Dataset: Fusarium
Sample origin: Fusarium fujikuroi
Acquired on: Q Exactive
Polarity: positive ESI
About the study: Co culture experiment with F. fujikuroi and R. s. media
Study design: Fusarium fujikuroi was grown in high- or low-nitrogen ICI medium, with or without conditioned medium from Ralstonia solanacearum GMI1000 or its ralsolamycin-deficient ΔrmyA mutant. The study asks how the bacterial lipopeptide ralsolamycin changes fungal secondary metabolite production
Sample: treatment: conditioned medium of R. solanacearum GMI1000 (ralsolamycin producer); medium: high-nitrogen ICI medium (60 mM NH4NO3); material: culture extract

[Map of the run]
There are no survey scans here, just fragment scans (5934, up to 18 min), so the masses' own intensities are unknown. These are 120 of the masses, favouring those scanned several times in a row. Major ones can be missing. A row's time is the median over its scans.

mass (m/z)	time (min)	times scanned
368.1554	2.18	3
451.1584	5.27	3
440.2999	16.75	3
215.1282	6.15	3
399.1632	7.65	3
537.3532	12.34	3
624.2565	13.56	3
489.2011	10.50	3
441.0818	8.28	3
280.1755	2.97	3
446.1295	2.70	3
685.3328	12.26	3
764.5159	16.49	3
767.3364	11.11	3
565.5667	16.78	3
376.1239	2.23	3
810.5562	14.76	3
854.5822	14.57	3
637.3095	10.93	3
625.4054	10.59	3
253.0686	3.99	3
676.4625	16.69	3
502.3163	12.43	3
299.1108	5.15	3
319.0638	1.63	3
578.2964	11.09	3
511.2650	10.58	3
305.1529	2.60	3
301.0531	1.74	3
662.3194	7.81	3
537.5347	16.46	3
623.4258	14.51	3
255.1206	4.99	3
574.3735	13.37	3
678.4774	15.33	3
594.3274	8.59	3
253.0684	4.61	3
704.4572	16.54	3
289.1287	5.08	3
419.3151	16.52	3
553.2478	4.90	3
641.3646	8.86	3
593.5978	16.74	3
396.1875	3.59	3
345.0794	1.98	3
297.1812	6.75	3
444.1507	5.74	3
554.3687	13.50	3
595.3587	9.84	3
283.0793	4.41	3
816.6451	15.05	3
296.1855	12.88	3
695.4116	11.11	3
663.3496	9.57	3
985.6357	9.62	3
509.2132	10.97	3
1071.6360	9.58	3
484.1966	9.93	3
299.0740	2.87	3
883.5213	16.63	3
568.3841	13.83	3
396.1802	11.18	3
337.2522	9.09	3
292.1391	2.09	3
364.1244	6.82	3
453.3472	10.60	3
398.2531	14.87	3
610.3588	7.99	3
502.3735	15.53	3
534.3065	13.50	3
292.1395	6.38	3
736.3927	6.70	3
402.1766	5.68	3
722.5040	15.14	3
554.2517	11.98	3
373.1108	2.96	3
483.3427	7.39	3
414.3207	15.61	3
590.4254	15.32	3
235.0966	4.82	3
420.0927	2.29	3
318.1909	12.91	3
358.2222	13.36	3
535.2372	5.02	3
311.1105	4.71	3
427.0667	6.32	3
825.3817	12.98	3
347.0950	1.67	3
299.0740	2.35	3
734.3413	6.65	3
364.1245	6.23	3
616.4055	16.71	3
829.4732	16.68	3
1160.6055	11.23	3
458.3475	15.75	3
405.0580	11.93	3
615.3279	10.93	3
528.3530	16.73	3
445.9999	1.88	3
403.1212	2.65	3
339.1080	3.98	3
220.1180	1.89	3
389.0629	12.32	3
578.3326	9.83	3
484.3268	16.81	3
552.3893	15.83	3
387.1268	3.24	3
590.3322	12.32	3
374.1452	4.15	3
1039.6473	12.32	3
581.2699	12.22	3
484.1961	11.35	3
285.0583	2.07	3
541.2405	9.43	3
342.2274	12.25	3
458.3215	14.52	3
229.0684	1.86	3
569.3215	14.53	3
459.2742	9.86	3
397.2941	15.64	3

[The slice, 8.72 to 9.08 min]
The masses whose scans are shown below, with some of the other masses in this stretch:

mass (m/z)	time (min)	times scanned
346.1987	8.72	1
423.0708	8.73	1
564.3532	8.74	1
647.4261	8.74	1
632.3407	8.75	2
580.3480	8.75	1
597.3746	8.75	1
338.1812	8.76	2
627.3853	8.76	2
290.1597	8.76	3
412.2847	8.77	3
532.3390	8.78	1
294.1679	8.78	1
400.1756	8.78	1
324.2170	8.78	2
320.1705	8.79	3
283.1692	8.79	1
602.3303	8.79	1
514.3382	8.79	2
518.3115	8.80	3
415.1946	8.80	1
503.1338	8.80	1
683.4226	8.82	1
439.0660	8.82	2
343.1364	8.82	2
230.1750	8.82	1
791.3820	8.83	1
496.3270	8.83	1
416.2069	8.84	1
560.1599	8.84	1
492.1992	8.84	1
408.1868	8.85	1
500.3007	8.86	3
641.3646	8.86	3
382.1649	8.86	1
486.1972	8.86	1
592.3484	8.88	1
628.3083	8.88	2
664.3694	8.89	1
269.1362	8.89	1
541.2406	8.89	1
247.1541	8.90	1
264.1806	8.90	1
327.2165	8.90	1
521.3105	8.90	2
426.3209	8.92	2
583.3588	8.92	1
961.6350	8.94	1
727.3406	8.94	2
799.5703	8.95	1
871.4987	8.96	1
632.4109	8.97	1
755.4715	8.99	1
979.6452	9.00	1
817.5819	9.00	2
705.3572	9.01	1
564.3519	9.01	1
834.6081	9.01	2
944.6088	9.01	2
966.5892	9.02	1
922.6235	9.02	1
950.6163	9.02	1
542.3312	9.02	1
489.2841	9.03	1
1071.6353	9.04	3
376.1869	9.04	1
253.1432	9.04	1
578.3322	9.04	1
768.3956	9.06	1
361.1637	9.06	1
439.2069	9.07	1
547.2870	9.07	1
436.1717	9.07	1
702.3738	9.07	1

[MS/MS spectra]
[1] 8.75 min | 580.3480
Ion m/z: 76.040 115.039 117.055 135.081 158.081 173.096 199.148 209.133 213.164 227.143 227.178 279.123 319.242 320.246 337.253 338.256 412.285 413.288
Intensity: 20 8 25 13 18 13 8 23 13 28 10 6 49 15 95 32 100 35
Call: C31H50NO9+; most likely C31H49NO9 as [M+H]+. No structure assigned.
Fragment ions:
- 76.040: C2H6NO2+
- 115.039: C5H7O3+
- 117.055: C5H9O3+
- 135.081: C9H11O+
- 158.081: C7H12NO3+
- 173.096: C12H13O+
- 199.148: C15H19+
- 209.133: C16H17+
- 213.164: C16H21+
- 227.143: C16H19O+
- 279.123: C15H19O5+
- 337.253: C24H33O+
- 412.285: C26H38NO3+

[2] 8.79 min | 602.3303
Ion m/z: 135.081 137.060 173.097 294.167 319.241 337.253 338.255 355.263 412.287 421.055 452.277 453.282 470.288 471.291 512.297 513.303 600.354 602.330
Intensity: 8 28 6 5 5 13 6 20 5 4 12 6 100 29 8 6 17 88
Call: Elutes with scan 1, and together they fit one molecule, C31H49NO9, as [M+H]+ there and [M+Na]+ here. So this ion is probably C31H49NNaO9+.
Fragment ions:
- 135.081: C9H11O+
- 137.060: C8H9O2+
- 173.097: C12H13O+
- 337.253: C24H33O+
- 412.287: C26H38NO3+
- 452.277: C26H39NNaO4+
- 470.288: C26H41NNaO5+
- 602.330: C31H49NNaO9+ precursor

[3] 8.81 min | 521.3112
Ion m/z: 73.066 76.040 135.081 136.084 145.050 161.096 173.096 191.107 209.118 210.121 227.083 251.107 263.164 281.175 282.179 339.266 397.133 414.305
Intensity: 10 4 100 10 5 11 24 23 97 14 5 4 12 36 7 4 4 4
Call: C29H45O8+; most likely C29H44O8 as [M+H]+. No structure assigned.
Fragment ions:
- 73.066: C4H9O+
- 135.081: C9H11O+
- 145.050: C6H9O4+
- 161.096: C11H13O+
- 173.096: C12H13O+
- 191.107: C12H15O2+
- 209.118: C12H17O3+
- 251.107: C17H15O2+
- 263.164: C16H23O3+
- 281.175: C16H25O4+

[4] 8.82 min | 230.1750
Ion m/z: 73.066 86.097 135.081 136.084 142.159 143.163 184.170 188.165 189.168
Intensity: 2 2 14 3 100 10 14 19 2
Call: [M+H]+ of C12H23NO3, probably 2-acetamidodecanoic acid, CCCCCCCCC(NC(C)=O)C(=O)O.
Ranked candidates for C12H23NO3 [M+H]+:
- 2-acetamidodecanoic acid, CCCCCCCCC(NC(C)=O)C(=O)O: 0.73
- none of these: 0.27
Fragment ions:
- 135.081: C9H11O+
- 142.159: C9H20N+ (loss of C3H4O3)
- 184.170: C11H22NO+ (loss of CH2O2)
- 188.165: C10H22NO2+ (loss of C2H2O)

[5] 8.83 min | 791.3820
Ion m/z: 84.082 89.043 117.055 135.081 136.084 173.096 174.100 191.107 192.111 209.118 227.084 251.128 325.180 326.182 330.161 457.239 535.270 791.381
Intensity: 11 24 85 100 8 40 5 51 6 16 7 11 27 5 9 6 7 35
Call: Fragments with one fitting formula: 135.081 C9H11O+, 117.055 C5H9O3+, 84.082 C5H10N+.

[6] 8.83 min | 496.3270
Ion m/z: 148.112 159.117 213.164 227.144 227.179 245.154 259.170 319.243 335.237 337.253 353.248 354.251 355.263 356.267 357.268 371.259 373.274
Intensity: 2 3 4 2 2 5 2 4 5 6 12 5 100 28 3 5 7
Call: [M+NH4]+ of C27H42O7; a weak lead is CC(=O)C(=O)OC1CCC2(C)C(C1)CC(O)C1C2CC(O)C2(C)C(C(C)CCC(=O)O)CCC12 or something close to it. Class: Steroids and steroid derivatives.
Ranked candidates for C27H42O7 [M+NH4]+:
- CC(=O)C(=O)OC1CCC2(C)C(C1)CC(O)C1C2CC(O)C2(C)C(C(C)CCC(=O)O)CCC12: 0.23
- COC(=O)CCC(C)C1CCC2C3C(OC=O)CC4CC(O)CCC4(C)C3CC(OC=O)C12C: 0.03
- none of these: 0.74
Fragment ions:
- 245.154: C16H21O2+
- 319.243: C24H31+
- 335.237: C24H31O+
- 337.253: C24H33O+
- 353.248: C24H33O2+
- 355.263: C24H35O2+
- 371.259: C24H35O3+
- 373.274: C24H37O3+

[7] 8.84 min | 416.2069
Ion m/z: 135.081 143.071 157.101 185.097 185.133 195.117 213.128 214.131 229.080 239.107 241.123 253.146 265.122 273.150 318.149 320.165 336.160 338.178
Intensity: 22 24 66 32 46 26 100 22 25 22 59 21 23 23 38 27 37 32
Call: C23H30NO6+; most likely C23H29NO6 as [M+H]+. No structure assigned. A better scan would help confirm this.
Ranked candidates for C23H29NO6 [M+H]+:
- CC=C(C=C(C)C=C(C)C=CC=C(C)C(=O)C1C(=O)NC2(O)CCOC12)C(=O)OC: 0.34
- CC=C(C=C(C)C=CC=CC=C(C)C(=O)C1C(=O)NC2(OC)CCOC12)C(=O)OC: 0.03
- none of these: 0.63
Fragment ions:
- 135.081: C9H11O+
- 157.101: C12H13+
- 185.097: C13H13O+
- 185.133: C14H17+
- 195.117: C15H15+
- 213.128: C15H17O+
- 239.107: C16H15O2+
- 241.123: C16H17O2+
- 253.146: C17H19NO+•
- 265.122: C18H17O2+
- 273.150: C17H21O3+
- 318.149: C21H20NO2+
- 320.165: C21H22NO2+
- 336.160: C21H22NO3+

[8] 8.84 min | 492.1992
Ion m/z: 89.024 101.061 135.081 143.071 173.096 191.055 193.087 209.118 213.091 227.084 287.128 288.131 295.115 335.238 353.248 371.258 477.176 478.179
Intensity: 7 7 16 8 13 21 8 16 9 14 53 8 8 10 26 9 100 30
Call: Formula candidates: C26H31NNaO7+ 0.21. Fragments with one fitting formula: 135.081 C9H11O+, 101.061 C5H9O2+.

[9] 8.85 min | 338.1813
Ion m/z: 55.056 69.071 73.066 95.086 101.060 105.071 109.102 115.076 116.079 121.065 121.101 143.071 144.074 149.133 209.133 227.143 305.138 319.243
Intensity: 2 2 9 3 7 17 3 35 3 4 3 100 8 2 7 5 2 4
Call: Tentative composition C14H28NO8+. This ion alone may not settle the call.
Fragment ions:
- 73.066: C4H9O+
- 101.060: C5H9O2+
- 105.071: C8H9+
- 115.076: C6H11O2+
- 121.065: C8H9O+

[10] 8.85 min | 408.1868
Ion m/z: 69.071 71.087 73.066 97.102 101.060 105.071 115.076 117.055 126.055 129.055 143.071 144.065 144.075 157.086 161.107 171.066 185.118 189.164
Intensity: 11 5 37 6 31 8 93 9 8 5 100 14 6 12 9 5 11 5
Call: Fragments with one fitting formula: 161.107 C10H13N2+, 126.055 C6H8NO2+, 117.055 C5H9O3+, 115.076 C6H11O2+, 105.071 C8H9+, 101.060 C5H9O2+, 97.102 C7H13+.

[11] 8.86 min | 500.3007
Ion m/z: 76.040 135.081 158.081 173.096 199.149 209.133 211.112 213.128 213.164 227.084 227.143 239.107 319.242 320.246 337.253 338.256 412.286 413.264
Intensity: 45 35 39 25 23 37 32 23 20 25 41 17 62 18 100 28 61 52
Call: Fragments with one fitting formula: 135.081 C9H11O+.

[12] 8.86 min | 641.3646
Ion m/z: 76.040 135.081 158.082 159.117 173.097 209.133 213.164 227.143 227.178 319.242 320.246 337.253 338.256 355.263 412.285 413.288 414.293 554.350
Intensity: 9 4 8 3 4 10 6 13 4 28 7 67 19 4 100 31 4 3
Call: Formula candidates: C32H53N2O11+ 0.13. Fragments with one fitting formula: 158.082 C7H12NO3+.

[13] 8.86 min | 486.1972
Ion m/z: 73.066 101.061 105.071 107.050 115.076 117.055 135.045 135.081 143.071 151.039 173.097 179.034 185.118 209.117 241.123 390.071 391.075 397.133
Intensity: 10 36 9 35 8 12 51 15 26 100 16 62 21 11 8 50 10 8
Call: Formula candidates: C22H32NO11+ 0.66. Top candidate: [M+NH4]+ of C22H28O11. Assuming C22H32NO11+: fragment formulas: 241.123 C16H17O2+, 209.117 C12H17O3+, 185.118 C10H17O3+, 179.034 C9H7O4+, 173.097 C12H13O+, 151.039 C8H7O3+, 135.081 C9H11O+, 135.045 C8H7O2+, 117.055 C5H9O3+, 115.076 C6H11O2+, 107.050 C7H7O+, 105.071 C8H9+, 101.061 C5H9O2+, 73.066 C4H9O+.

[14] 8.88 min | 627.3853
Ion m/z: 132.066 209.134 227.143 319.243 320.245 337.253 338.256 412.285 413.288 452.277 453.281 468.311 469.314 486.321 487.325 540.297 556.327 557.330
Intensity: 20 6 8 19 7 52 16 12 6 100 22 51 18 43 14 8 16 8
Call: Formula candidates: C32H55N2O10+ 0.29. Fragments with one fitting formula: 132.066 C5H10NO3+.

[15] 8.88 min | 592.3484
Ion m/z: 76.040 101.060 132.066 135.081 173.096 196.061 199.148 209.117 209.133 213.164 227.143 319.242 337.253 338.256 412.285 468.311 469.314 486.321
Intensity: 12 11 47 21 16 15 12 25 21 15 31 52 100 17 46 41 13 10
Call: Formula candidates: C32H50NO9+ 0.70. Assuming C32H50NO9+: fragment formulas: 468.311 C29H42NO4+, 412.285 C26H38NO3+, 337.253 C24H33O+, 319.242 C24H31+, 227.143 C16H19O+, 213.164 C16H21+, 209.133 C16H17+, 209.117 C12H17O3+, 199.148 C15H19+, 196.061 C9H10NO4+, 173.096 C12H13O+, 135.081 C9H11O+, 101.060 C5H9O2+. Neutral losses: C6H12O6 to 412.285.

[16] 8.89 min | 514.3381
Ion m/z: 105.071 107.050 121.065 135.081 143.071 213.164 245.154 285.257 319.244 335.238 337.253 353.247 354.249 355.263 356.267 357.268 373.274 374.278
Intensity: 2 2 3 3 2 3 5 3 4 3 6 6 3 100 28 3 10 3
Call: C27H48NO8+; most likely C27H44O8 as [M+NH4]+. No structure assigned.
Ranked candidates for C27H44O8 [M+NH4]+:
- CC(CCC(=O)OC(=O)C(O)CO)C1CCC2C3C(O)CC4CC(O)CCC4(C)C3CC(O)C12C: 0.08
- CC(CCC(=O)O)C1CCC2C3C(O)CC4CC(OC(=O)OCCO)CCC4(C)C3CC(O)C12C (in silico): 0.04
- none of these: 0.88
Fragment ions:
- 245.154: C16H21O2+
- 337.253: C24H33O+
- 353.247: C24H33O2+
- 355.263: C24H35O2+
- 373.274: C24H37O3+

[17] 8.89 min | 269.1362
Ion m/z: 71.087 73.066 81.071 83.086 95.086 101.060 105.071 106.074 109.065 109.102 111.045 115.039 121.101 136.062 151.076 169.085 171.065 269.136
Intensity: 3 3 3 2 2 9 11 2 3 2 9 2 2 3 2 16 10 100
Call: Fragments with one fitting formula: 136.062 C5H6N5+, 115.039 C5H7O3+, 109.102 C8H13+, 105.071 C8H9+, 101.060 C5H9O2+, 95.086 C7H11+, 83.086 C6H11+, 81.071 C6H9+, 73.066 C4H9O+. Possible markers: 136.062 (protonated adenine).

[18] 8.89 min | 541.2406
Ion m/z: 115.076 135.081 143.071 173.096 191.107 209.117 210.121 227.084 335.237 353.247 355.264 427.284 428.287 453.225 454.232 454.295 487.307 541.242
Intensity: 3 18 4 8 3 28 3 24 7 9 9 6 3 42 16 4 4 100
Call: C28H38NaO9+; most likely C28H38O9 as [M+Na]+. No structure assigned.
Fragment ions:
- 115.076: C6H11O2+
- 135.081: C9H11O+
- 173.096: C12H13O+
- 191.107: C12H15O2+
- 209.117: C12H17O3+
- 353.247: C22H34NaO2+
- 355.264: C24H35O2+
- 453.225: C25H34NaO6+ (loss of C3H4O3)
- 541.242: C28H38NaO9+ precursor

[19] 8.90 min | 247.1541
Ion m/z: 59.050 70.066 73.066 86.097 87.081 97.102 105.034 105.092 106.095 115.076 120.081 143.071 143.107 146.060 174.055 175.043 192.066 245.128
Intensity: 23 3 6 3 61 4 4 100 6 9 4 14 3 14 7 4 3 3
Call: C12H23O5+; most likely C12H22O5 as [M+H]+. No structure assigned.
Fragment ions:
- 59.050: C3H7O+
- 73.066: C4H9O+
- 87.081: C5H11O+
- 105.092: C5H13O2+
- 115.076: C6H11O2+

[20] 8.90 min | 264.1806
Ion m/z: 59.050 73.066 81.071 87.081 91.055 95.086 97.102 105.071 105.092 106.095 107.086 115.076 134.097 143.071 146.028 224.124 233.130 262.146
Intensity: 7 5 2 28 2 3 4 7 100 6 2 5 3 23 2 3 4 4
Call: Elutes with scan 19, and the two masses fit one molecule, C12H22O5, as [M+H]+ there and [M+NH4]+ here. That would make the ion C12H26NO5+.
Fragment ions:
- 59.050: C3H7O+
- 73.066: C4H9O+
- 87.081: C5H11O+
- 97.102: C7H13+
- 105.071: C8H9+
- 105.092: C5H13O2+
- 115.076: C6H11O2+

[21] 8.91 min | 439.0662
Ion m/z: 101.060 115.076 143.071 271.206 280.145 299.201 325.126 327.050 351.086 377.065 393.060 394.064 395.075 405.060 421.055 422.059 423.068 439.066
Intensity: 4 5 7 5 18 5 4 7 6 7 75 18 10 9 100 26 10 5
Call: C22H15O10+; most likely C22H14O10 as [M+H]+. No structure assigned.
Fragment ions:
- 327.050: C17H11O7+
- 351.086: C20H15O6+ (loss of C2O4)
- 393.060: C21H13O8+ (loss of CH2O2)
- 421.055: C22H13O9+ (loss of H2O)
- 439.066: C22H15O10+ precursor

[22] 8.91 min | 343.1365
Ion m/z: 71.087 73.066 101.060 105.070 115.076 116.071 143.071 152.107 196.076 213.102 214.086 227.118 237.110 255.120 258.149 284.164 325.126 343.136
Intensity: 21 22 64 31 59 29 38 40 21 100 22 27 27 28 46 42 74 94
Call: Fragments with one fitting formula: 116.071 C5H10NO2+, 115.076 C6H11O2+, 105.070 C8H9+, 101.060 C5H9O2+.

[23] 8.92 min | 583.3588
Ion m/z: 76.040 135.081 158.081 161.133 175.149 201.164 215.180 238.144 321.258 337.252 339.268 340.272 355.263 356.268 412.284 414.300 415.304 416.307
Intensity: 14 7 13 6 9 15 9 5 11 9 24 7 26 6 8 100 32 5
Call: Fragments with one fitting formula: 161.133 C12H17+, 158.081 C7H12NO3+, 135.081 C9H11O+.

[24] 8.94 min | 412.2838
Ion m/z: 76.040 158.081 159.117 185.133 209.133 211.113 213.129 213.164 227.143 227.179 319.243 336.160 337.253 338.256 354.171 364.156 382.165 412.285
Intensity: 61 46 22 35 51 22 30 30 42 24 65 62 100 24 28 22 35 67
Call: Tentative composition C26H38NO3+. This ion alone may not settle the call.
Fragment ions:
- 76.040: C2H6NO2+
- 158.081: C7H12NO3+
- 159.117: C12H15+
- 185.133: C14H17+
- 209.133: C16H17+
- 211.113: C15H15O+
- 213.129: C15H17O+
- 213.164: C16H21+
- 227.143: C16H19O+
- 319.243: C24H31+ (loss of C2H7NO3)
- 337.253: C24H33O+ (loss of C2H5NO2)
- 412.285: C26H38NO3+ precursor

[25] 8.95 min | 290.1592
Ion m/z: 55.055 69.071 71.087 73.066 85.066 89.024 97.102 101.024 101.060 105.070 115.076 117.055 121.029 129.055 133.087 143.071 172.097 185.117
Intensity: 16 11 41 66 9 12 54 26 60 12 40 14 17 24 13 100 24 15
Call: Composition C13H24NO6+; not identified further.
Fragment ions:
- 55.055: C4H7+
- 69.071: C5H9+
- 71.087: C5H11+
- 73.066: C4H9O+
- 85.066: C5H9O+
- 89.024: C3H5O3+
- 97.102: C7H13+
- 101.024: C4H5O3+
- 101.060: C5H9O2+
- 105.070: C8H9+
- 115.076: C6H11O2+
- 117.055: C5H9O3+
- 121.029: C7H5O2+
- 129.055: C6H9O3+
- 133.087: C6H13O3+
- 172.097: C8H14NO3+
- 185.117: C10H17O3+

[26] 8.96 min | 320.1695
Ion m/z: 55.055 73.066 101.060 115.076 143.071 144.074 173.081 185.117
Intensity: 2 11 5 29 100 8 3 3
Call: C14H26NO7+; most likely C14H22O7 as [M+NH4]+. No structure assigned.
Fragment ions:
- 73.066: C4H9O+
- 101.060: C5H9O2+
- 115.076: C6H11O2+

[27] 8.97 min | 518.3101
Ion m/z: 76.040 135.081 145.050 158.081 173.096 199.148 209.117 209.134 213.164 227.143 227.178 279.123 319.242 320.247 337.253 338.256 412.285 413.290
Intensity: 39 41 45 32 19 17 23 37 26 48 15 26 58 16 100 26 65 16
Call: Formula candidates: C29H44NO7+ 0.59. Assuming C29H44NO7+: assigned product ions: 412.285 C26H38NO3+, 337.253 C24H33O+, 319.242 C24H31+, 279.123 C15H19O5+, 227.143 C16H19O+, 213.164 C16H21+, 209.134 C16H17+, 209.117 C12H17O3+, 199.148 C15H19+, 173.096 C12H13O+, 158.081 C7H12NO3+, 145.050 C6H9O4+, 135.081 C9H11O+.

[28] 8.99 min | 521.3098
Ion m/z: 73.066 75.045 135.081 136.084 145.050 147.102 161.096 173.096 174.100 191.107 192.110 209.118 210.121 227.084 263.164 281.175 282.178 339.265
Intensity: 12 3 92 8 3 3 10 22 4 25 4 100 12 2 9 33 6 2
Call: Tentative composition C29H45O8+.
Fragment ions:
- 73.066: C4H9O+
- 135.081: C9H11O+
- 161.096: C11H13O+
- 173.096: C12H13O+
- 191.107: C12H15O2+
- 209.118: C12H17O3+
- 263.164: C16H23O3+
- 281.175: C16H25O4+

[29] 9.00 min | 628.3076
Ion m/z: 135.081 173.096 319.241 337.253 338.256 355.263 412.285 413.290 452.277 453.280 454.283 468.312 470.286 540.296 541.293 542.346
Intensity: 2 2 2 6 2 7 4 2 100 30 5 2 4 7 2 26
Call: Tentative composition C32H47NNaO10+. This ion alone may not settle the call.
Fragment ions:
- 337.253: C24H33O+
- 452.277: C26H39NNaO4+

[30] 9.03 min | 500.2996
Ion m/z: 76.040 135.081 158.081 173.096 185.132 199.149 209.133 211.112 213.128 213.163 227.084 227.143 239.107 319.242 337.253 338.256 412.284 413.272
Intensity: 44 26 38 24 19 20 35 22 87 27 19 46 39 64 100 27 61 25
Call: Formula candidates: C29H42NO6+ 0.72. Assuming C29H42NO6+: fragments: 412.284 C26H38NO3+, 337.253 C24H33O+, 319.242 C24H31+, 239.107 C16H15O2+, 227.143 C16H19O+, 213.128 C15H17O+, 211.112 C15H15O+, 209.133 C16H17+, 199.149 C15H19+, 185.132 C14H17+, 173.096 C12H13O+, 158.081 C7H12NO3+, 135.081 C9H11O+, 76.040 C2H6NO2+.

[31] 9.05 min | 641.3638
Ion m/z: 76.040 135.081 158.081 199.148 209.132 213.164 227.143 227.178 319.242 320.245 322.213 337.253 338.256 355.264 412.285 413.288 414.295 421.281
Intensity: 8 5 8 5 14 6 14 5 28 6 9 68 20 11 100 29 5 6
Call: Formula candidates: C32H53N2O11+ 0.23. Fragments with one fitting formula: 76.040 C2H6NO2+.

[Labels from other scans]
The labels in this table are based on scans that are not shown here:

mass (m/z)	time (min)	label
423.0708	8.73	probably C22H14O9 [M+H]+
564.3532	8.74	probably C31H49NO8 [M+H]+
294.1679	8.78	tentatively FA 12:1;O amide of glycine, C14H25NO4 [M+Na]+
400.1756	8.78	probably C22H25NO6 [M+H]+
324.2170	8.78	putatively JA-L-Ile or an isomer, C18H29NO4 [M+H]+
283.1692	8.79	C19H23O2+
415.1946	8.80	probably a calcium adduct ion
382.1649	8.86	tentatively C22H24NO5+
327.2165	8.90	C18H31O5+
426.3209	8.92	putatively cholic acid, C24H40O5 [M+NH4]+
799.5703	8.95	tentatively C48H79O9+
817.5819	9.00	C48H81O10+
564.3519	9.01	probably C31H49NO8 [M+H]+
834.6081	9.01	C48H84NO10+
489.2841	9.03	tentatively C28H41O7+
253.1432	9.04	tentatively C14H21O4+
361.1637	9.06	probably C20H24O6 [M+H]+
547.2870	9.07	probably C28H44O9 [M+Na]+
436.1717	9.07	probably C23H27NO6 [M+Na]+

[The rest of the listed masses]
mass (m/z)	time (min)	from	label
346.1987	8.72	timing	probably [M+Na]+ of the molecule that gives 324.2170 (putatively JA-L-Ile or an isomer)
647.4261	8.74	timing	probably [2M+H]+ of the molecule that gives 324.2170 (putatively JA-L-Ile or an isomer)
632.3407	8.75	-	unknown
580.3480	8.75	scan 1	probably C31H49NO9 [M+H]+
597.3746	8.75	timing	probably [M+NH4]+ of the molecule that gives 580.3480 (C31H49NO9)
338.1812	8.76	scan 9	tentatively C14H28NO8+
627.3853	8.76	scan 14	unknown
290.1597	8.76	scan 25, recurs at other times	C13H24NO6+ (perhaps background, or a peak's tail)
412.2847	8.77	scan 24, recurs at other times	tentatively C26H38NO3+ (perhaps background, or a peak's tail)
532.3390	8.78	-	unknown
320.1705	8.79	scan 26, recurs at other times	probably C14H22O7 [M+NH4]+ (perhaps background, or a peak's tail)
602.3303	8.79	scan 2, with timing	probably [M+Na]+ of the molecule that gives 580.3480 (C31H49NO9)
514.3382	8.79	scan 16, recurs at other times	probably C27H44O8 [M+NH4]+ (perhaps background, or a peak's tail)
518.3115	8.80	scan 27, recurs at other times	unknown (perhaps background, or a peak's tail)
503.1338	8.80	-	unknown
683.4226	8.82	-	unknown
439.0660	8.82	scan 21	probably C22H14O10 [M+H]+
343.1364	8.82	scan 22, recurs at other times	unknown (perhaps background, or a peak's tail)
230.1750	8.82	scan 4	likely 2-acetamidodecanoic acid, C12H23NO3 [M+H]+
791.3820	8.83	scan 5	unknown
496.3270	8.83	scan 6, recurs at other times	tentatively CC(=O)C(=O)OC1CCC2(C)C(C1)CC(O)C1C2CC(O)C2(C)C(C(C)CCC(=O)O)CCC12 or an isomer, C27H42O7 [M+NH4]+ (perhaps background, or a peak's tail)
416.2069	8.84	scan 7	probably C23H29NO6 [M+H]+
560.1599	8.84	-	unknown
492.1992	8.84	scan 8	unknown
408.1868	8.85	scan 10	unknown
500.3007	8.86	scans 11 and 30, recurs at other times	unknown (perhaps background, or a peak's tail)
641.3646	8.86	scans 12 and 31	unknown
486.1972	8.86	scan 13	unknown
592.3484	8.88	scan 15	unknown
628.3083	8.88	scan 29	tentatively C32H47NNaO10+
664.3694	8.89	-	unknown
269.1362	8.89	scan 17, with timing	probably [M+Na]+ of the molecule that gives 247.1541 (C12H22O5)
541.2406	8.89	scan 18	probably C28H38O9 [M+Na]+
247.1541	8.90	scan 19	probably C12H22O5 [M+H]+
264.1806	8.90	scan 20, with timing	probably [M+NH4]+ of the molecule that gives 247.1541 (C12H22O5)
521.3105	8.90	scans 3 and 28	probably C29H44O8 [M+H]+
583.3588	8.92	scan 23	unknown
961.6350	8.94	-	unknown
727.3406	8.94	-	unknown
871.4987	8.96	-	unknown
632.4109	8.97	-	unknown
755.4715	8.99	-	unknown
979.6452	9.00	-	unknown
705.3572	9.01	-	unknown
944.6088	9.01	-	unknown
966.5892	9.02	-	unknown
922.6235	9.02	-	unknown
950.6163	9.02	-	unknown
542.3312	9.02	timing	probably [M+NH4]+ of the molecule that gives 547.2870 (C28H44O9)
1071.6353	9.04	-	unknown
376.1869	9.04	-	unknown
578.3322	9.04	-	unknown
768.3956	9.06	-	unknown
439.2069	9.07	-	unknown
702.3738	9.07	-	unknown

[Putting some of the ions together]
- At 8.75 min, 3 masses probably come from one molecule, C31H49NO9: 580.3480 [M+H]+, 602.3303 [M+Na]+ and 597.3746 [M+NH4]+.
- At 8.78 min, 3 masses probably come from one molecule, putatively JA-L-Ile or an isomer (C18H29NO4): 324.2170 [M+H]+, 346.1987 [M+Na]+ and 647.4261 [2M+H]+.
- At 8.90 min, 3 masses probably come from one molecule, C12H22O5: 247.1541 [M+H]+, 269.1362 [M+Na]+ and 264.1806 [M+NH4]+.
- At 9.07 min, 2 masses probably come from one molecule, C28H44O9: 547.2870 [M+Na]+ and 542.3312 [M+NH4]+.